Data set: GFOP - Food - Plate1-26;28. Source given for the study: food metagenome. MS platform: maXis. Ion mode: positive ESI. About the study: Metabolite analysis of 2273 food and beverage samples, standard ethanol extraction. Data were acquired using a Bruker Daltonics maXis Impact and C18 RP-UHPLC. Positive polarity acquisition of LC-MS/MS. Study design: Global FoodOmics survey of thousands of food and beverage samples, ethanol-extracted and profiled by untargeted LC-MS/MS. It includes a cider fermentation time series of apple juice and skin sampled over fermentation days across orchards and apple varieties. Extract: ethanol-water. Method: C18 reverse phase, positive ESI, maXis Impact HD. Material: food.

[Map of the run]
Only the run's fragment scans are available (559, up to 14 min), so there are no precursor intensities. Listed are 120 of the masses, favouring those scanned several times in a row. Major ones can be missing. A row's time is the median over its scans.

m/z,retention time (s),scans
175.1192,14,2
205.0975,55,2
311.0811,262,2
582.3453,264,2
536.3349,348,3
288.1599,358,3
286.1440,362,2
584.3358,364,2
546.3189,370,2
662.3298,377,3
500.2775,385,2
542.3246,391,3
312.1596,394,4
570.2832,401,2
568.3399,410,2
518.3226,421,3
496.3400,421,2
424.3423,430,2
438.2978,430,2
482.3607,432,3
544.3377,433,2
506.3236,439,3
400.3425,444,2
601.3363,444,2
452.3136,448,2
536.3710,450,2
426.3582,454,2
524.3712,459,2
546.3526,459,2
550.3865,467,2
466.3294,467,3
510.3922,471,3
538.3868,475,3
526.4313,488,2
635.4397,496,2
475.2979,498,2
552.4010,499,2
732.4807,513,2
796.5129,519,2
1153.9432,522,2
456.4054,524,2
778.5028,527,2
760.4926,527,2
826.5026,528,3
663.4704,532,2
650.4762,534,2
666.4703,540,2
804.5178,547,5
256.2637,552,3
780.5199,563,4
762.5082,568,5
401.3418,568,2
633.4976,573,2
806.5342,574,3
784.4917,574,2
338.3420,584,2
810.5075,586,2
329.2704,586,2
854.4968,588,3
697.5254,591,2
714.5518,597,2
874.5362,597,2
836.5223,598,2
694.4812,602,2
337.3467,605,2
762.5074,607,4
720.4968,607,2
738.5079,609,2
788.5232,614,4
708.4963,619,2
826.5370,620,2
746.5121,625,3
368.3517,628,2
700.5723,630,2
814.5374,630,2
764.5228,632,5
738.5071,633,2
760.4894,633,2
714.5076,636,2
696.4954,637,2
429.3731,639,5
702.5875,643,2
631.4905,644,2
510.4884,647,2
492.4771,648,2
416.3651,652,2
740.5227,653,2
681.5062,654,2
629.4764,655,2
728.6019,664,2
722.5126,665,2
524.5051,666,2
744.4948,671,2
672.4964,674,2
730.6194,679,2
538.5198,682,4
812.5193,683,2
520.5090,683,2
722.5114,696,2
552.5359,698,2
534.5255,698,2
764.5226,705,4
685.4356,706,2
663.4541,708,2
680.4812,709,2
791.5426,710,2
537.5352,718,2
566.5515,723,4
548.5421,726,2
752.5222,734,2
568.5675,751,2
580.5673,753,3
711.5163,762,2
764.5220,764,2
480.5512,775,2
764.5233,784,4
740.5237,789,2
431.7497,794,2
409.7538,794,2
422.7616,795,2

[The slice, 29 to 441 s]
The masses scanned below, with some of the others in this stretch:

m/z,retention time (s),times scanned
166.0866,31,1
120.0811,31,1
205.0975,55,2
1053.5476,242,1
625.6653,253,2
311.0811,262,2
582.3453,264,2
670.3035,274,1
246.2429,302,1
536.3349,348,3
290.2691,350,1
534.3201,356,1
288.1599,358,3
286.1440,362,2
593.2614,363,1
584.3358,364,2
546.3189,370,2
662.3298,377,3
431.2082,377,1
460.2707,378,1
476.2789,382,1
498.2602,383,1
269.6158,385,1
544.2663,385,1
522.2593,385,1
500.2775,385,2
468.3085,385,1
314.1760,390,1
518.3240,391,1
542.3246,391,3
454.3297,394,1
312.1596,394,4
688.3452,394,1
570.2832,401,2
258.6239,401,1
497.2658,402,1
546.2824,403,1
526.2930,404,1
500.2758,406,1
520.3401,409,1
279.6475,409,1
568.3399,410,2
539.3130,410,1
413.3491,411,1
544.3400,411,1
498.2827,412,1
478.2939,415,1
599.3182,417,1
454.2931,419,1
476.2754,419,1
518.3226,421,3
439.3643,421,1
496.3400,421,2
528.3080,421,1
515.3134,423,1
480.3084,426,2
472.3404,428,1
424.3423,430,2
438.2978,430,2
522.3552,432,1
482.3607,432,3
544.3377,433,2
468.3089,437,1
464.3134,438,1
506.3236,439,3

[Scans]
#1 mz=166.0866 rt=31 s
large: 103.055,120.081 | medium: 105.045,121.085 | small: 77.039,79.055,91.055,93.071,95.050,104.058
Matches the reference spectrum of Phenylalanine. Formula C9H11NO2, ion [M+H]+, structure NC(Cc1ccccc1)C(=O)O. Isomers are not excluded. (Carboxylic acids and derivatives).
Annotated peaks:
79.055 C6H7+ (piece *c1ccccc1)
91.055 C7H7+ benzyl/tropylium
93.071 C7H9+ (piece *Cc1ccccc1)
95.050 C6H7O+ (C3H5NO lost)
103.055 C8H7+ (CH5NO2 lost)
120.081 C8H10N+ phenylalanine immonium

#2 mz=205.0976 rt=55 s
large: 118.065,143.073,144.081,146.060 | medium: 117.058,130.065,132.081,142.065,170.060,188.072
[M+H]+, C11H12N2O2, NC(Cc1c[nH]c2ccccc12)C(=O)O, Tryptophan [level 2]. Class: Indoles and derivatives.
Annotated peaks:
117.058 C8H7N+•
118.065 C8H8N+ (piece *c1c[nH]c2ccccc12)
130.065 C9H8N+ indolylmethyl (quinolinium)
132.081 C9H10N+ (piece *Cc1c[nH]c2ccccc12)
142.065 C10H8N+ (CH5NO2 lost)
143.073 C10H9N+•
144.081 C10H10N+ (CH3NO2 lost)
146.060 C9H8NO+ (C2H5NO lost)
170.060 C11H8NO+ (H2O + NH3 lost)
188.072 C11H10NO2+ (NH3 lost)

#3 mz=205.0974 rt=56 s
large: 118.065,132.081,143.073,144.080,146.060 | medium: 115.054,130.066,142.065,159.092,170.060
Level 2: Tryptophan | C11H12N2O2 | [M+H]+ | NC(Cc1c[nH]c2ccccc12)C(=O)O No standard was run, so an isomer is possible. Belongs to Indoles and derivatives.
Annotated peaks:
115.054 C9H7+ (C2H6N2O2 lost)
118.065 C8H8N+ (piece *c1c[nH]c2ccccc12)
130.066 C9H8N+ indolylmethyl (quinolinium)
132.081 C9H10N+ (piece *Cc1c[nH]c2ccccc12)
142.065 C10H8N+ (CH5NO2 lost)
143.073 C10H9N+•
146.060 C9H8NO+ (C2H5NO lost)
159.092 C10H11N2+ tryptophan immonium
170.060 C11H8NO+ (H2O + NH3 lost)

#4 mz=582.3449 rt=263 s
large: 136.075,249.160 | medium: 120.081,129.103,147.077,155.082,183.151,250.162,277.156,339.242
Small ions: 155.082 C7H11N2O2+, 147.077 C5H11N2O3+, 120.081 C8H10N+. Formula: undetermined. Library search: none.

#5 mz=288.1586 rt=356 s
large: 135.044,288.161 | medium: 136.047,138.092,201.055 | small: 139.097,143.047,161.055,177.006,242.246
Putatively Piperanine (C17H21NO3, [M+H]+): O=C(C=CCCc1ccc2c(c1)OCO2)N1CCCCC1. (Organoheterocyclic compounds / Benzodioxoles).
Annotated peaks:
135.044 C8H7O2+ methylenedioxybenzyl or methoxybenzoyl
138.092 C8H12NO+ (piece *C=CC(=O)N1CCCCC1)
288.161 C17H22NO3+ (precursor)

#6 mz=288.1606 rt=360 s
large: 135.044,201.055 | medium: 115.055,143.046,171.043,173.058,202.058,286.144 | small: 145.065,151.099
Ion formula C17H22NO3+; adduct and structure open. (p = 1.00). Class: Benzodioxoles.
Annotated peaks:
115.055 C9H7+
135.044 C8H7O2+
145.065 C10H9O+
201.055 C12H9O3+ (C5H13N lost)

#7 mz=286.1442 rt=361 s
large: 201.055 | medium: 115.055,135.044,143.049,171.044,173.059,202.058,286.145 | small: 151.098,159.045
C17H19NO3, seen as [M+H]+. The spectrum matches Piperine, O=C(C=CC=Cc1ccc2c(c1)OCO2)N1CCCCC1 (MSI level 2). No standard was run, so an isomer is possible. Compound class: Alkaloids and derivatives.
Annotated peaks:
115.055 C9H7+
135.044 C8H7O2+
143.049 C10H7O+
159.045 C10H7O2+
171.044 C11H7O2+
173.059 C11H9O2+ (piece *C=CC=Cc1ccc2c(c1)OCO2)
201.055 C12H9O3+ (piece *C(=O)C=CC=Cc1ccc2c(c1)OCO2)
286.145 C17H20NO3+ (precursor)

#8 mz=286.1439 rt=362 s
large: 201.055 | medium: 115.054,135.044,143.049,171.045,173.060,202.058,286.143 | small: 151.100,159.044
Neutral formula C17H19NO3 ([M+H]+); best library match Piperine, SMILES O=C(C=CC=Cc1ccc2c(c1)OCO2)N1CCCCC1. (Alkaloids and derivatives).
Annotated peaks:
115.054 C9H7+
135.044 C8H7O2+
143.049 C10H7O+
159.044 C10H7O2+
171.045 C11H7O2+
173.060 C11H9O2+ (piece *C=CC=Cc1ccc2c(c1)OCO2)
201.055 C12H9O3+ (piece *C(=O)C=CC=Cc1ccc2c(c1)OCO2)
286.143 C17H20NO3+ (precursor)

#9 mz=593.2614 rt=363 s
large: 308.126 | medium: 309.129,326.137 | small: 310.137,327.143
Elutes with scan 7, and together they fit one molecule, C17H19NO3, as [M+H]+ there and [2M+Na]+ here. The ion is then C34H38N2NaO6+.
Annotated peaks:
308.126 C17H19NNaO3+
326.137 C17H21NNaO4+

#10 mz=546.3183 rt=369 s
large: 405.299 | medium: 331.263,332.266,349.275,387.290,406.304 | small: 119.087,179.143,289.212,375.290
Ion formula C27H49NO8P+; adduct and structure open.

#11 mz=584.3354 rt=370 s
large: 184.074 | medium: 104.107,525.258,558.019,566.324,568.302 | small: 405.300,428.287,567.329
Likely formula C30H50NO8P ([M+H]+, ion C30H51NO8P+). (p = 0.91). Class: Glycerophospholipids.
Annotated peaks:
104.107 C5H14NO+
405.300 C25H41O4+
566.324 C30H49NO7P+ (H2O lost)

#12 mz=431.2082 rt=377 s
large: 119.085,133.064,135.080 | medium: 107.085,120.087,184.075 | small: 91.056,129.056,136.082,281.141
Tentative composition C24H31O7+. This scan alone may not settle the call. (p = 0.76).
Annotated peaks:
107.085 C8H11+
119.085 C9H11+
135.080 C9H11O+

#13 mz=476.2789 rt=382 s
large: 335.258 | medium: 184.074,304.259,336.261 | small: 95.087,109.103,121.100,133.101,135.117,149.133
Ion formula C23H43NO7P+; adduct and structure open. (p = 1.00). Class: Glycerophospholipids.
Annotated peaks:
149.133 C11H17+
335.258 C21H35O3+

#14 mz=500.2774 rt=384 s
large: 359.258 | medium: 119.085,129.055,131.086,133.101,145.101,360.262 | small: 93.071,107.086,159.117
Level 3: LPE 20:5 | C25H42NO7P | [M+H]+. Double-bond position and branching are not determined.
Annotated peaks:
93.071 C7H9+
107.086 C8H11+
119.085 C9H11+
129.055 C6H9O3+
131.086 C10H11+
133.101 C10H13+
145.101 C11H13+
159.117 C12H15+
359.258 C23H35O3+

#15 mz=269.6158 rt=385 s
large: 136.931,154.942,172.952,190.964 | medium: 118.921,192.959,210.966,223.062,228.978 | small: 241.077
Reads as inorganic or metal-containing ion. (p = 0.80)

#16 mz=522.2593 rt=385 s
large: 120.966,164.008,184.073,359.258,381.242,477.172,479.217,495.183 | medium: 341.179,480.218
Comes out with scan 14, and together they fit one molecule, C25H42NO7P, as [M+H]+ there and [M+Na]+ here. So this ion is probably C25H42NNaO7P+.
Annotated peaks:
164.008 C2H8NNaO4P+
359.258 C21H36NaO3+
479.217 C23H37NaO7P+ (C2H5N lost)

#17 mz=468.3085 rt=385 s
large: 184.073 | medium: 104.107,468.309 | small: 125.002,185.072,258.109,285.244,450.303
lysophosphatidylcholine; LPC 14:0; C22H46NO7P; [M+H]+. Branching and the place of the chain on the backbone are not determined.
Annotated peaks:
104.107 C5H14NO+
285.244 C17H33O3+
468.309 C22H47NO7P+ (precursor)

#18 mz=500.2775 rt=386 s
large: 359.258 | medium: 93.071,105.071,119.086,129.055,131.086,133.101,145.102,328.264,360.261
Lipid: LPE 20:5 (C25H42NO7P, [M+H]+). Double-bond position and branching are not determined.
Annotated peaks:
93.071 C7H9+
105.071 C8H9+
119.086 C9H11+
129.055 C6H9O3+
131.086 C10H11+
133.101 C10H13+
145.102 C11H13+
328.264 C22H34NO+
359.258 C23H35O3+

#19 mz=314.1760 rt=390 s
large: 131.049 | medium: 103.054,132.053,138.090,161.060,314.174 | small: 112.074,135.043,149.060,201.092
Ion formula C19H24NO3+; adduct and structure open. (p = 1.00). Class: Benzodioxoles.
Annotated peaks:
103.054 C8H7+
131.049 C9H7O+
149.060 C9H9O2+
161.060 C10H9O2+
201.092 C13H13O2+
314.174 C19H24NO3+ (precursor)

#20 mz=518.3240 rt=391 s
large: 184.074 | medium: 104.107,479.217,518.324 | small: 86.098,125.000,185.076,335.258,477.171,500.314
lysophosphatidylcholine; LPC 18:3; C26H48NO7P; [M+H]+.
Annotated peaks:
86.098 C5H12N+
104.107 C5H14NO+
125.000 C2H6O4P+
500.314 C26H47NO6P+ (H2O lost)
518.324 C26H49NO7P+ (precursor)

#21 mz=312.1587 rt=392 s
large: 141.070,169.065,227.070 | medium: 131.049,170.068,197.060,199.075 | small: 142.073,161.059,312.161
Ion formula C19H22NO3+; adduct and structure open. (p = 1.00). Class: Benzodioxoles.
Annotated peaks:
131.049 C9H7O+
141.070 C11H9+
169.065 C12H9O+
197.060 C13H9O2+
227.070 C14H11O3+ (C5H11N lost)
312.161 C19H22NO3+ (precursor)

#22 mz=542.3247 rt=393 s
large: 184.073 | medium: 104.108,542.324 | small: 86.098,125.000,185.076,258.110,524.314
[M+H]+ of LPC 20:5, C28H48NO7P (rule-based lipid annotation).
Annotated peaks:
86.098 C5H12N+
104.108 C5H14NO+
125.000 C2H6O4P+
542.324 C28H49NO7P+ (precursor)

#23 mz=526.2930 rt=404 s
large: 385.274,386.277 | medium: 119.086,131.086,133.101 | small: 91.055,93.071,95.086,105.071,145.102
Ion formula C27H45NO7P+; adduct and structure open. (p = 1.00). Class: Glycerophospholipids.
Annotated peaks:
91.055 C7H7+
93.071 C7H9+
95.086 C7H11+
105.071 C8H9+
119.086 C9H11+
131.086 C10H11+
133.101 C10H13+
145.102 C11H13+
385.274 C25H37O3+

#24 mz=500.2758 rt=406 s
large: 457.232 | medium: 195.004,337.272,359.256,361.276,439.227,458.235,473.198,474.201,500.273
Ion formula C23H44NNaO7P+; adduct and structure open. (p = 0.99). Class: Glycerophospholipids.
Annotated peaks:
195.004 C3H9NaO6P+
337.272 C19H38NaO3+
359.256 C21H36NaO3+
457.232 C21H39NaO7P+ (C2H5N lost)
500.273 C23H44NNaO7P+ (precursor)

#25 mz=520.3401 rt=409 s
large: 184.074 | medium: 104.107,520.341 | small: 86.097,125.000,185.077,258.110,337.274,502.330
Lipid: LPC 18:2 (C26H50NO7P, [M+H]+).
Annotated peaks:
104.107 C5H14NO+
125.000 C2H6O4P+
502.330 C26H49NO6P+ (H2O lost)
520.341 C26H51NO7P+ (precursor)

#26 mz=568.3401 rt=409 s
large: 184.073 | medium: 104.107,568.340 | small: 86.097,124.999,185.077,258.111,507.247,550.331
Fragments are those of a lysophosphatidylcholine. Mass fits LPC 22:6, C30H50NO7P, as [M+H]+.
Annotated peaks:
104.107 C5H14NO+
124.999 C2H6O4P+
550.331 C30H49NO6P+ (H2O lost)
568.340 C30H51NO7P+ (precursor)

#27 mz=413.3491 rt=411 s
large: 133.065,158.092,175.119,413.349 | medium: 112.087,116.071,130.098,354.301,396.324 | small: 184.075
[M+H]+ of C22H44N4O3: C16:0 N-Acyl Arginine, CCCCCCCCCCCCCCCC(=O)NC(CCCN=C(N)N)C(=O)O, or an isomer much like it. (p = 0.90). Class: Carboxylic acids and derivatives.
Candidates for C22H44N4O3 [M+H]+, with the chance of each:
C16:0 N-Acyl Arginine, CCCCCCCCCCCCCCCC(=O)NC(CCCN=C(N)N)C(=O)O: 0.38
not listed: 0.62
Annotated peaks:
112.087 C5H10N3+
116.071 C5H10NO2+
130.098 C5H12N3O+
133.065 C9H9O+
158.092 C6H12N3O2+
175.119 C6H15N4O2+
354.301 C21H40NO3+ (CH5N3 lost)
396.324 C22H42N3O3+ (NH3 lost)
413.349 C22H45N4O3+ (precursor)

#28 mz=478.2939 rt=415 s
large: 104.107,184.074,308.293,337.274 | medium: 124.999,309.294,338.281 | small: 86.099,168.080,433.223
Ion formula C23H45NO7P+; adduct and structure open. (p = 1.00). Class: Glycerophospholipids.
Annotated peaks:
104.107 C5H14NO+
124.999 C2H6O4P+
168.080 C5H15NO3P+
337.274 C21H37O3+

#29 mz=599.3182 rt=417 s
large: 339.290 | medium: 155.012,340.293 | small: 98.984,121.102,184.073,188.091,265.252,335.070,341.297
Likely formula C27H51O12P ([M+H]+, ion C27H52O12P+). (p = 0.98). Class: Glycerophospholipids.
Annotated peaks:
98.984 H4O4P+
339.290 C21H39O3+

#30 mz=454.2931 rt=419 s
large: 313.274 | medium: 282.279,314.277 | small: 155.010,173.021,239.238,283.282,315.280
lysophosphatidylethanolamine; LPE 16:0; C21H44NO7P; [M+H]+.
Annotated peaks:
155.010 C3H8O5P+
282.279 C18H36NO+
313.274 C19H37O3+

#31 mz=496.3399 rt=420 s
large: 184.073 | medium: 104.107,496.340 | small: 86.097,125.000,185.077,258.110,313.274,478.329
Fragments are those of a lysophosphatidylcholine. Mass fits LPC 16:0, C24H50NO7P, as [M+H]+. The spectrum gives chain length, not branching or attachment site.
Annotated peaks:
104.107 C5H14NO+
125.000 C2H6O4P+
313.274 C19H37O3+
478.329 C24H49NO6P+ (H2O lost)
496.340 C24H51NO7P+ (precursor)

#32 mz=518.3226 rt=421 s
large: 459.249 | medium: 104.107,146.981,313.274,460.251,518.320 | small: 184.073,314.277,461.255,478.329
Appears at about the same time as scan 31, and together they fit one molecule, C24H50NO7P, as [M+H]+ there and [M+Na]+ here. [M+Na]+ of LPC 16:0, C24H50NO7P. (p = 0.96).
Annotated peaks:
104.107 C5H14NO+
146.981 C2H5NaO4P+
313.274 C19H37O3+
459.249 C21H41NaO7P+ (C3H9N lost)

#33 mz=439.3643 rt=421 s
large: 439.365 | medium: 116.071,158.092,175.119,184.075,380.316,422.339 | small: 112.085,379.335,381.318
FA 18:1 amide of arginine, C24H46N4O3, [M+H]+ (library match). Double-bond position and branching are not determined. Compound class: N-acyl amide.
Annotated peaks:
116.071 C5H10NO2+
158.092 C6H12N3O2+
175.119 C6H15N4O2+
380.316 C23H42NO3+ (CH5N3 lost)
422.339 C24H44N3O3+ (NH3 lost)
439.365 C24H47N4O3+ (precursor)

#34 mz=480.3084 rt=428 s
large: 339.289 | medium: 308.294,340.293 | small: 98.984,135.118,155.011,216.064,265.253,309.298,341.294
Lipid: LPE 18:1 (C23H46NO7P, [M+H]+).
Annotated peaks:
339.289 C21H39O3+

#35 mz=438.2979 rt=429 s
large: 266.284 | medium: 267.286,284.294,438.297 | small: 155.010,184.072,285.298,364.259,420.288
Likely formula C21H44NO6P ([M+H]+, ion C21H45NO6P+). (p = 0.98). Class: Glycerophospholipids.
Annotated peaks:
266.284 C18H36N+
420.288 C21H43NO5P+ (H2O lost)
438.297 C21H45NO6P+ (precursor)

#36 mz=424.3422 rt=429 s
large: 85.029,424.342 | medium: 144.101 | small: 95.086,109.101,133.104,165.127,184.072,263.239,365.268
[M+H]+ of CAR 18:2, C25H45NO4 (rule-based lipid annotation).
Annotated peaks:
85.029 C4H5O2+
95.086 C7H11+
109.101 C8H13+
165.127 C11H17O+
424.342 C25H46NO4+ (precursor)

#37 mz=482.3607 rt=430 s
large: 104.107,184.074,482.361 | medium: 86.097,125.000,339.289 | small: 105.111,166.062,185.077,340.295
[M+H]+ of LPC O-16:0, C24H52NO6P; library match, given at the level the spectrum supports. The spectrum gives chain length, not branching or attachment site. Compound class: ether lysophosphatidylcholine.
Annotated peaks:
86.097 C5H12N+
104.107 C5H14NO+
125.000 C2H6O4P+
482.361 C24H53NO6P+ (precursor)

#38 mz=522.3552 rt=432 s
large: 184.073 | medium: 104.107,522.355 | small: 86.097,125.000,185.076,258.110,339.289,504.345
LPC 18:1, C26H52NO7P, [M+H]+; lysophosphatidylcholine by its class-specific fragments.
Annotated peaks:
104.107 C5H14NO+
125.000 C2H6O4P+
339.289 C21H39O3+
504.345 C26H51NO6P+ (H2O lost)
522.355 C26H53NO7P+ (precursor)

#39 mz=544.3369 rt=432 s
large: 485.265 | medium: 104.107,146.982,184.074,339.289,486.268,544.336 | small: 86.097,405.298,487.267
Comes out with scan 38, and together they fit one molecule, C26H52NO7P, as [M+H]+ there and [M+Na]+ here. Level 3: C26H52NO7P | [M+Na]+ | LPC 18:1 or isomer. Double-bond position and branching are not determined. Class: lysophosphatidylcholine.
Annotated peaks:
86.097 C5H12N+
104.107 C5H14NO+
146.982 C2H5NaO4P+
339.289 C19H40NaO3+
485.265 C23H43NaO7P+ (C3H9N lost)
544.336 C26H52NNaO7P+ (precursor)

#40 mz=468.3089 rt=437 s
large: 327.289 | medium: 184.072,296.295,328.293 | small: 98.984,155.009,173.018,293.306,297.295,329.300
Ion formula C22H47NO7P+; adduct and structure open.

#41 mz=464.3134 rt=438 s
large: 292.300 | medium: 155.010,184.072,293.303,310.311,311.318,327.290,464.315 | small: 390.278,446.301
Likely formula C23H46NO6P ([M+H]+, ion C23H47NO6P+). (p = 0.98). Class: Glycerophospholipids.
Candidates for C23H46NO6P [M+H]+, with the chance of each:
CCCCCC=CCC=CCCCCCCCCNCCOP(=O)(O)OCC(O)CO (in silico): 0.14
not listed: 0.86
Annotated peaks:
155.010 C3H8O5P+
292.300 C20H38N+
310.311 C20H40NO+
327.290 C20H39O3+
390.278 C20H41NO4P+ (C3H6O2 lost)
464.315 C23H47NO6P+ (precursor)

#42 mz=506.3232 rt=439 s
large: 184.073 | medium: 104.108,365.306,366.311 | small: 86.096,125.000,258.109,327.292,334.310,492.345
Ion formula C25H49NO7P+; adduct and structure open. (p = 0.99). Class: Glycerophospholipids.
Annotated peaks:
86.096 C5H12N+
104.108 C5H14NO+
125.000 C2H6O4P+
365.306 C23H41O3+

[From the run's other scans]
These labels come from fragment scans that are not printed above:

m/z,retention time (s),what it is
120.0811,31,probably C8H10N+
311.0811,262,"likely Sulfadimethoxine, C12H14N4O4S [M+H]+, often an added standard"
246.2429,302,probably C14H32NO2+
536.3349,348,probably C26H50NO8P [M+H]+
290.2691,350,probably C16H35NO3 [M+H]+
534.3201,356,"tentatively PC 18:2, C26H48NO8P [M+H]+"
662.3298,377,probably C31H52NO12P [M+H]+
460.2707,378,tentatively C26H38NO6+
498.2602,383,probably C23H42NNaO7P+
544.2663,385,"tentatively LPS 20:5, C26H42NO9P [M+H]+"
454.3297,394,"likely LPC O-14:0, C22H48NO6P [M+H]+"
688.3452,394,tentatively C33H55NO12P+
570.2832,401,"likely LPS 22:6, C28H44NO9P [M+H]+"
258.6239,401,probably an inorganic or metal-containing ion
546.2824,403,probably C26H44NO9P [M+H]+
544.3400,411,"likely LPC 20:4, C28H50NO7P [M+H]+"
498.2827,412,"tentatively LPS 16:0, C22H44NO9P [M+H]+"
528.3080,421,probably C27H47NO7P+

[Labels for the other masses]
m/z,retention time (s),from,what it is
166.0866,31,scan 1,"putatively Phenylalanine, C9H11NO2 [M+H]+"
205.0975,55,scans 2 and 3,"putatively Tryptophan, C11H12N2O2 [M+H]+"
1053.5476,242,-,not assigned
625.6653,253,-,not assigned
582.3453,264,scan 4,not assigned
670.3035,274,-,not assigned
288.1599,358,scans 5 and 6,"putatively Piperanine, C17H21NO3 [M+H]+"
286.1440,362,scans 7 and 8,"putatively Piperine, C17H19NO3 [M+H]+"
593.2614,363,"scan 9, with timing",probably [2M+Na]+ of the molecule that gives 286.1440 (putatively Piperine)
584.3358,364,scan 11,probably C30H50NO8P [M+H]+
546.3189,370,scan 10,probably C27H49NO8P+
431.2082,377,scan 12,tentatively C24H31O7+
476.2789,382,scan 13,C23H43NO7P+
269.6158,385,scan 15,probably an inorganic or metal-containing ion
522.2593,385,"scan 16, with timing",probably [M+Na]+ of the molecule that gives 500.2775 (LPE 20:5)
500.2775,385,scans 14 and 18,"LPE 20:5, C25H42NO7P [M+H]+"
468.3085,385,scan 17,"LPC 14:0, C22H46NO7P [M+H]+"
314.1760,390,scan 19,C19H24NO3+
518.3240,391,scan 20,"LPC 18:3, C26H48NO7P [M+H]+"
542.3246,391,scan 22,"LPC 20:5, C28H48NO7P [M+H]+"
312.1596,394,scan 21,C19H22NO3+
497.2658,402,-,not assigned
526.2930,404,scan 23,C27H45NO7P+
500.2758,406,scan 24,C23H44NNaO7P+
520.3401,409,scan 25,"LPC 18:2, C26H50NO7P [M+H]+"
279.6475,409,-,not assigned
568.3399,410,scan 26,"LPC 22:6, C30H50NO7P [M+H]+"
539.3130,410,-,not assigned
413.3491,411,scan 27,"C16:0 N-Acyl Arginine or an isomer, C22H44N4O3 [M+H]+"
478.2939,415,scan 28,C23H45NO7P+
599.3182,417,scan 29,probably C27H51O12P [M+H]+
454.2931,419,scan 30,"LPE 16:0, C21H44NO7P [M+H]+"
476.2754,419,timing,probably [M+Na]+ of the molecule that gives 454.2931 (LPE 16:0)
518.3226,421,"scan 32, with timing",probably [M+Na]+ of the molecule that gives 496.3400 (LPC 16:0)
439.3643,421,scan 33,"putatively FA 18:1 amide of arginine, C24H46N4O3 [M+H]+"
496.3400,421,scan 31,"LPC 16:0, C24H50NO7P [M+H]+"
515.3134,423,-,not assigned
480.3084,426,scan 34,"LPE 18:1, C23H46NO7P [M+H]+"
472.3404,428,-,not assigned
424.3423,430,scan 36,"CAR 18:2, C25H45NO4 [M+H]+"
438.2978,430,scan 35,probably C21H44NO6P [M+H]+
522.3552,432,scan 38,"LPC 18:1, C26H52NO7P [M+H]+"
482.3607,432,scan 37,"putatively LPC O-16:0, C24H52NO6P [M+H]+"
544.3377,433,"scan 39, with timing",probably [M+Na]+ of the molecule that gives 522.3552 (LPC 18:1)
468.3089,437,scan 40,probably C22H47NO7P+
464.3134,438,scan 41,probably C23H46NO6P [M+H]+
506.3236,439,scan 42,C25H49NO7P+

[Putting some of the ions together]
- At 362 s, 2 masses probably come from one molecule, putatively Piperine (C17H19NO3): 286.1440 [M+H]+ and 593.2614 [2M+Na]+.
- At 385 s, 2 masses probably come from one molecule, LPE 20:5 (C25H42NO7P): 500.2775 [M+H]+ and 522.2593 [M+Na]+.
- At 419 s, 2 masses probably come from one molecule, LPE 16:0 (C21H44NO7P): 454.2931 [M+H]+ and 476.2754 [M+Na]+.
- At 421 s, 2 masses probably come from one molecule, LPC 16:0 (C24H50NO7P): 496.3400 [M+H]+ and 518.3226 [M+Na]+.
- At 432 s, 2 masses probably come from one molecule, LPC 18:1 (C26H52NO7P): 522.3552 [M+H]+ and 544.3377 [M+Na]+.